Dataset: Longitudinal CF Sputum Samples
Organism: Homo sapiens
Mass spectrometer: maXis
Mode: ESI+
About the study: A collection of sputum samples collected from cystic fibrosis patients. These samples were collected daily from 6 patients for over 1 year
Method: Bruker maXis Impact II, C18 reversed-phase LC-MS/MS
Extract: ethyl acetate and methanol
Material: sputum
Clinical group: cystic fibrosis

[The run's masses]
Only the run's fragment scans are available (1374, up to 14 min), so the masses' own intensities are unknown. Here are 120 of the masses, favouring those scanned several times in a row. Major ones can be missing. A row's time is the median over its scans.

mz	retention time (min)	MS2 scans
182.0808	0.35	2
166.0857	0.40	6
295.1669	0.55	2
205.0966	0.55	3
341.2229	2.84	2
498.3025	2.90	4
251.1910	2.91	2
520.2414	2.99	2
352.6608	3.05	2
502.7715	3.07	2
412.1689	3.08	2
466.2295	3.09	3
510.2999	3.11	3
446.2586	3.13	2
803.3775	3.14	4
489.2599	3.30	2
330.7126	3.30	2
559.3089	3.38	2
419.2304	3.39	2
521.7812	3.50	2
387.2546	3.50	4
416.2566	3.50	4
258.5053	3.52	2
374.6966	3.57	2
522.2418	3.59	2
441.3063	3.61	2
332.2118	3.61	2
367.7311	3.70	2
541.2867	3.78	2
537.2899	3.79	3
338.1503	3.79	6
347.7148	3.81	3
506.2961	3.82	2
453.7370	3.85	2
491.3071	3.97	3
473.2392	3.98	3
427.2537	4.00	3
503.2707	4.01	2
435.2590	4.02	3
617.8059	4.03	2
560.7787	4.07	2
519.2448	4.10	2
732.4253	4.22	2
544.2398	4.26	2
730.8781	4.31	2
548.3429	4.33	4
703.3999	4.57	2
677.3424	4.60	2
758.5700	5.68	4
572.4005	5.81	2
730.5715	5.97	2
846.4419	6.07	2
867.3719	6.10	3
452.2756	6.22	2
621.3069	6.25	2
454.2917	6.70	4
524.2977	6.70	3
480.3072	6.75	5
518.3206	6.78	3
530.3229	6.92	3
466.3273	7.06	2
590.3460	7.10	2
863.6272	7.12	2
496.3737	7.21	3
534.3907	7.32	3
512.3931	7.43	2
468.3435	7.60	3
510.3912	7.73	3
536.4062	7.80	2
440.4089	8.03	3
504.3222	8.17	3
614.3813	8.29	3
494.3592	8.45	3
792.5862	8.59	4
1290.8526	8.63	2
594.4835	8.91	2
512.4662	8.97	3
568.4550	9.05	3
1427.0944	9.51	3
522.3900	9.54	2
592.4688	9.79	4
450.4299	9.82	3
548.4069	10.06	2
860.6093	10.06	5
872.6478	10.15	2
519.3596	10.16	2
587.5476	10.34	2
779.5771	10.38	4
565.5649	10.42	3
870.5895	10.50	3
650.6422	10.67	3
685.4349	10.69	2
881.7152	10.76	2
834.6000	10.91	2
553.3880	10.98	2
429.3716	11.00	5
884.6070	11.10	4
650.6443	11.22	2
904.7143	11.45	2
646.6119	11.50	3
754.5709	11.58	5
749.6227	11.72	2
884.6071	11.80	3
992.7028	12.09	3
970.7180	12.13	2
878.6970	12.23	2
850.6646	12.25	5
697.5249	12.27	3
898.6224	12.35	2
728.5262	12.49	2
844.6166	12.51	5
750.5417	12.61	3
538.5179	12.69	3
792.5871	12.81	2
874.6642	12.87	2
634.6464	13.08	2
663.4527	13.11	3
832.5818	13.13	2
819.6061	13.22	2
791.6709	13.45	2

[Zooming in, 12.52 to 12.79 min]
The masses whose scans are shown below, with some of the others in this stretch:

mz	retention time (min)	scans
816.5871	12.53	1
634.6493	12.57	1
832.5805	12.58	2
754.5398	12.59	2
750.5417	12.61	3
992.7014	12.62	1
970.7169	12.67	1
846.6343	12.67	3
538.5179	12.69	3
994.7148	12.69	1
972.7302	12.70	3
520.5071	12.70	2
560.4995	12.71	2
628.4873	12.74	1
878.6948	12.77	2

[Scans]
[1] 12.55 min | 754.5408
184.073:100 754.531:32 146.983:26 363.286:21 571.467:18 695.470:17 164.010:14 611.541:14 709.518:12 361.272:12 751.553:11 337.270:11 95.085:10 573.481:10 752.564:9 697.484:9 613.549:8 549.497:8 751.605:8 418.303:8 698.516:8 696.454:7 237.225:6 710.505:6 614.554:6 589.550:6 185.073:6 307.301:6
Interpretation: Precursor loses CH3NO to 709.518. Low-mass fragments fit 95.085 C7H11+.

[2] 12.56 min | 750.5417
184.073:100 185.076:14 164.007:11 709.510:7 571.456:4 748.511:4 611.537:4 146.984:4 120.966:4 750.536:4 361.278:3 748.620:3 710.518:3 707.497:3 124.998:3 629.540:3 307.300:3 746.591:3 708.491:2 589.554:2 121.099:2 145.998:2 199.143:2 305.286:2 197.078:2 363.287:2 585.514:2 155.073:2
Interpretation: Best ion formula, uncertain: C43H77NO7P+.
Annotated peaks:
  146.984 = C4H4O4P+
  611.537 = C41H71O3+
  750.536 = C43H77NO7P+ precursor

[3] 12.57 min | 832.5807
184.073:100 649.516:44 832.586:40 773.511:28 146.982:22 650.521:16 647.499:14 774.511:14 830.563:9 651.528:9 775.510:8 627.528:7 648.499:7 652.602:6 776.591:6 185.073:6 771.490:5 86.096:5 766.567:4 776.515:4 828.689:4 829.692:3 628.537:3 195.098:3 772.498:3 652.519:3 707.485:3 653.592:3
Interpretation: Best ion formula, uncertain: C46H84NNaO8P+. Class: Glycerophospholipids.
Annotated peaks:
  86.096 = C5H12N+
  146.982 = C2H5NaO4P+
  627.528 = C39H72NaO4+
  652.602 = C44H78NO2+
  766.567 = C42H82NNaO7P+ (C4H2O lost)
  832.586 = C46H84NNaO8P+ precursor

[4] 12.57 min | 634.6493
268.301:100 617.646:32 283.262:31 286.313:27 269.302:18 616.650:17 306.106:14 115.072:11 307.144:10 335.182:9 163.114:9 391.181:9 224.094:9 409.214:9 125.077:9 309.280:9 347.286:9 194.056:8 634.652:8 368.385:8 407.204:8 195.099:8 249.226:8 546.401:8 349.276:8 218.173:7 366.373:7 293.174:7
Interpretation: Best ion formula, uncertain: C42H84NO2+.

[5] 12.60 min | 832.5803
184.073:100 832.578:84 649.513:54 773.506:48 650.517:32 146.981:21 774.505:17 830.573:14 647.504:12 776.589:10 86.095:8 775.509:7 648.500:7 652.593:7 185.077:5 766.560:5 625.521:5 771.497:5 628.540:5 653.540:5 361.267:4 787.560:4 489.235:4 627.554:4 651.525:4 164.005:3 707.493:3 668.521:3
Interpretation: Best ion formula, uncertain: C46H84NNaO8P+. Class: Glycerophospholipids.
Annotated peaks:
  86.095 = C5H12N+
  146.981 = C2H5NaO4P+
  489.235 = C25H39NaO6P+
  773.506 = C43H75NaO8P+ (C3H9N lost)
  776.589 = C44H84NNaO6P+ (C2O2 lost)
  787.560 = C45H81NaO7P+ (CH3NO lost)

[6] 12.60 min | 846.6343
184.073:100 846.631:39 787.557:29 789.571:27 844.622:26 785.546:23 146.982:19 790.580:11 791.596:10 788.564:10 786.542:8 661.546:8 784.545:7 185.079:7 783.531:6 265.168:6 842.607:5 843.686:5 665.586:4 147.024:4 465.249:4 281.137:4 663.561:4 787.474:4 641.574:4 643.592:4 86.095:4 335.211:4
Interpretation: Likely formula C50H88NO7P ([M+H]+, ion C50H89NO7P+).

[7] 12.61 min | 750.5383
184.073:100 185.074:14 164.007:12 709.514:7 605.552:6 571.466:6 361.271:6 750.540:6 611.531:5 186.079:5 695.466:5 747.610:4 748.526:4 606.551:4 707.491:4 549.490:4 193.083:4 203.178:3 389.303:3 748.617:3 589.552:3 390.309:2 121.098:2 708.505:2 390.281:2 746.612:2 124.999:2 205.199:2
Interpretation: Composition C43H77NO7P+; not identified further. Class: Glycerophospholipids.
Annotated peaks:
  709.514 = C41H74O7P+ (C2H3N lost)
  750.540 = C43H77NO7P+ precursor

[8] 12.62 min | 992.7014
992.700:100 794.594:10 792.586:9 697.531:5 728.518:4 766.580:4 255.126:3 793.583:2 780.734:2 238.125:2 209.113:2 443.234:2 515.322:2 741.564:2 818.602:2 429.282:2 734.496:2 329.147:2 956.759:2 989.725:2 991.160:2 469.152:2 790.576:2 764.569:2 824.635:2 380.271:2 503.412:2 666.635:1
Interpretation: Likely the lipid Hex2Cer 42:3;O2 (C54H99NO13, [M+Na]+). Another ion of the same compound would help confirm this.
Annotated peaks:
  255.126 = C16H17NO2+•
  329.147 = C15H23NO7+•
  380.271 = C26H36O2+•
  503.412 = C35H53NO+•
  515.322 = C27H47O9+
  728.518 = C42H73NaO8+•
  741.564 = C44H78NaO7+
  794.594 = C42H84NO12+
  992.700 = C54H99NNaO13+ precursor

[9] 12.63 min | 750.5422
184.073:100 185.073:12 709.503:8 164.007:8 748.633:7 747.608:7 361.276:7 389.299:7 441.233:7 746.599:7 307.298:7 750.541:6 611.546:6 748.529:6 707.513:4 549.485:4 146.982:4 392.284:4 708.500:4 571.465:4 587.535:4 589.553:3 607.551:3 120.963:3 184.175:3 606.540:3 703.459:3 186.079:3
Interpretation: Likely formula C43H76NO7P ([M+H]+, ion C43H77NO7P+). Class: Glycerophospholipids.
Annotated peaks:
  307.298 = C21H39O+
  549.485 = C35H65O4+
  750.541 = C43H77NO7P+ precursor

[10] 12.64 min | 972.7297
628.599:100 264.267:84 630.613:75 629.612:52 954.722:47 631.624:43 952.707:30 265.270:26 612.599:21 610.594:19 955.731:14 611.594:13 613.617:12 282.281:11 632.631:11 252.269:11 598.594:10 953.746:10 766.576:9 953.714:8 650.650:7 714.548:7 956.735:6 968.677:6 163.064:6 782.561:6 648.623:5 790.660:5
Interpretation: Likely formula C54H101NO13 ([M+H]+, ion C54H102NO13+). Class: Sphingolipids.
Annotated peaks:
  264.267 = C18H34N+
  611.594 = C39H79O4+
  628.599 = C42H78NO2+
  714.548 = C40H76NO9+
  782.561 = C40H80NO13+
  954.722 = C54H100NO12+ (H2O lost)
  955.731 = C54H101NO12+•

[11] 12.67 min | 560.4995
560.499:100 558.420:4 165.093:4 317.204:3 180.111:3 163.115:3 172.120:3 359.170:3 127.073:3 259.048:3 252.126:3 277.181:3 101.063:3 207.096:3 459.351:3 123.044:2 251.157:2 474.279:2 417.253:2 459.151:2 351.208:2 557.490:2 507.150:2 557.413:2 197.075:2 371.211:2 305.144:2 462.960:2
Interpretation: Composition C34H67NNaO3+; not identified further. Another ion of the same compound would help confirm this.

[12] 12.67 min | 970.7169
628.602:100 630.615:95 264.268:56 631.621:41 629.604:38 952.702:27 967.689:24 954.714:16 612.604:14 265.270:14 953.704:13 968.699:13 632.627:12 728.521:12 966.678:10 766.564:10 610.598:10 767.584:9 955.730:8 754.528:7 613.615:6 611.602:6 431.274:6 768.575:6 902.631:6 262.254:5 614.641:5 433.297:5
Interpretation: Comes out with scan 8, and the two masses fit one molecule, C54H99NO13, as [M+Na]+ there and [M+H]+ here. The ion is then C54H100NO13+.
Annotated peaks:
  264.268 = C18H34N+
  628.602 = C42H78NO2+
  630.615 = C42H80NO2+
  754.528 = C38H76NO13+
  766.564 = C40H80NO12+
  767.584 = C41H83O12+
  952.702 = C54H98NO12+ (H2O lost)

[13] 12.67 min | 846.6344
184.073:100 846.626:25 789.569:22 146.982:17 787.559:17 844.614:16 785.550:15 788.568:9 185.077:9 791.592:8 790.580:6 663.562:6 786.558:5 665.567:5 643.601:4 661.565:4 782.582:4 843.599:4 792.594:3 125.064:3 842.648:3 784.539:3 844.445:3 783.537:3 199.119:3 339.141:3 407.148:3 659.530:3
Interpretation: Tentatively the lipid PC O-42:7 (C50H88NO7P, [M+H]+). This scan alone may not settle the call.
Annotated peaks:
  643.601 = C43H79O3+
  661.565 = C42H78O3P+
  787.559 = C47H80O7P+ (C3H9N lost)
  791.592 = C47H84O7P+ (C3H5N lost)
  846.626 = C50H89NO7P+ precursor

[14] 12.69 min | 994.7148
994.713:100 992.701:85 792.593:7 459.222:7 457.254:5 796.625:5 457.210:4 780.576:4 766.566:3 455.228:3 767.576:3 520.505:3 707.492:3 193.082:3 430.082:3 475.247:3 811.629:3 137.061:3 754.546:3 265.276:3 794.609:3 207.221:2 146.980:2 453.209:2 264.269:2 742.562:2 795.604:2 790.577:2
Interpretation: Best ion formula, uncertain: C54H101NNaO13+. Another ion of the same compound would help confirm this.

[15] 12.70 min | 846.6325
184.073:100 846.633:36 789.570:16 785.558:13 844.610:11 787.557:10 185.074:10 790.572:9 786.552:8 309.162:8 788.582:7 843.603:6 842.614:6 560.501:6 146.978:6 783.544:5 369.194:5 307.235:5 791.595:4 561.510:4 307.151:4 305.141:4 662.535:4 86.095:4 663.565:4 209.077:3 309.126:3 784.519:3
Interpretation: Tentatively the lipid PC O-42:7 (C50H88NO7P, [M+H]+). This scan alone may not settle the call.
Annotated peaks:
  309.162 = C24H21+
  560.501 = C36H66NO3+
  790.572 = C46H81NO7P+ (C4H8 lost)
  846.633 = C50H89NO7P+ precursor

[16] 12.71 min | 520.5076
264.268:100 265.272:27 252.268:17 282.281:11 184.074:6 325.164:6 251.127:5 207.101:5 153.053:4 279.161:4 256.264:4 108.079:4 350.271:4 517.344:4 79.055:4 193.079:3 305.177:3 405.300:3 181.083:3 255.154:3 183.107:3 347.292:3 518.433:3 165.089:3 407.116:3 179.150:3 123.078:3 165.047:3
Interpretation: Composition C34H66NO2+; not identified further. Class: Sphingolipids. This scan alone may not settle the call.
Annotated peaks:
  252.268 = C17H34N+
  264.268 = C18H34N+

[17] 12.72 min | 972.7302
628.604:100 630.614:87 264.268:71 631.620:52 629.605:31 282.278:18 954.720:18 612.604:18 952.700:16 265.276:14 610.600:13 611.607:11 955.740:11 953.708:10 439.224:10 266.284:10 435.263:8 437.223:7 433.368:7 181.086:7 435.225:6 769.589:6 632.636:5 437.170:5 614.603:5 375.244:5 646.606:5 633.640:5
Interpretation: Composition C54H102NO13+; not identified further. Class: Sphingolipids.
Annotated peaks:
  181.086 = C10H13O3+
  264.268 = C18H34N+
  266.284 = C18H36N+
  282.278 = C18H36NO+
  439.224 = C30H31O3+
  630.614 = C42H80NO2+
  954.720 = C54H100NO12+ (H2O lost)

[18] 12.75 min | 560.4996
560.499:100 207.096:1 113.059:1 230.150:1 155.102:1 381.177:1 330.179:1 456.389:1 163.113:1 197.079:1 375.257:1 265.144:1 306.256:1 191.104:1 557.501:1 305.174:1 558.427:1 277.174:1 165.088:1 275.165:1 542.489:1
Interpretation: Composition C34H67NNaO3+; not identified further. Another ion of the same compound would help confirm this.

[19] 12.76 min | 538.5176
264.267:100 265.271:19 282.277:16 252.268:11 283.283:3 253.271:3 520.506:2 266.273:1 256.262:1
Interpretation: Lipid: Cer 18:1;O2/16:0 (C34H67NO3, [M+H]+).
Annotated peaks:
  252.268 = C17H34N+
  264.267 = C18H34N+
  282.277 = C18H36NO+

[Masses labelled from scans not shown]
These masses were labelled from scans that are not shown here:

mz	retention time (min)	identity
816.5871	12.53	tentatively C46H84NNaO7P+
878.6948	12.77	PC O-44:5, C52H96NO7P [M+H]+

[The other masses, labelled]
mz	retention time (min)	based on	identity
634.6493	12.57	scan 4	tentatively C42H84NO2+
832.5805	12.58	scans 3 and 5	tentatively C46H84NNaO8P+
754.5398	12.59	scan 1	unknown
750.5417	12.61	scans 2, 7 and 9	probably C43H76NO7P [M+H]+
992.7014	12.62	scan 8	likely Hex2Cer 42:3;O2, C54H99NO13 [M+Na]+
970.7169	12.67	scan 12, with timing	probably [M+H]+ of the molecule that gives 992.7014 (likely Hex2Cer 42:3;O2)
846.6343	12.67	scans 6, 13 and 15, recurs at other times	tentatively PC O-42:7, C50H88NO7P [M+H]+ (perhaps background, or a peak's tail)
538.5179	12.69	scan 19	Cer 18:1;O2/16:0, C34H67NO3 [M+H]+
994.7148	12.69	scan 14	tentatively C54H101NNaO13+
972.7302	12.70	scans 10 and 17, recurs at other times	probably C54H101NO13 [M+H]+ (perhaps background, or a peak's tail)
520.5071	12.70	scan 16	probably C34H66NO2+
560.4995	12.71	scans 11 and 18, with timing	probably [M+Na]+ of the molecule that gives 538.5179 (Cer 18:1;O2/16:0)
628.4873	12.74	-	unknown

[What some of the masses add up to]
- At 12.62 min, 2 masses probably come from one molecule, likely Hex2Cer 42:3;O2 (C54H99NO13): 992.7014 [M+Na]+ and 970.7169 [M+H]+.
- At 12.69 min, 2 masses probably come from one molecule, Cer 18:1;O2/16:0 (C34H67NO3): 538.5179 [M+H]+ and 560.4995 [M+Na]+.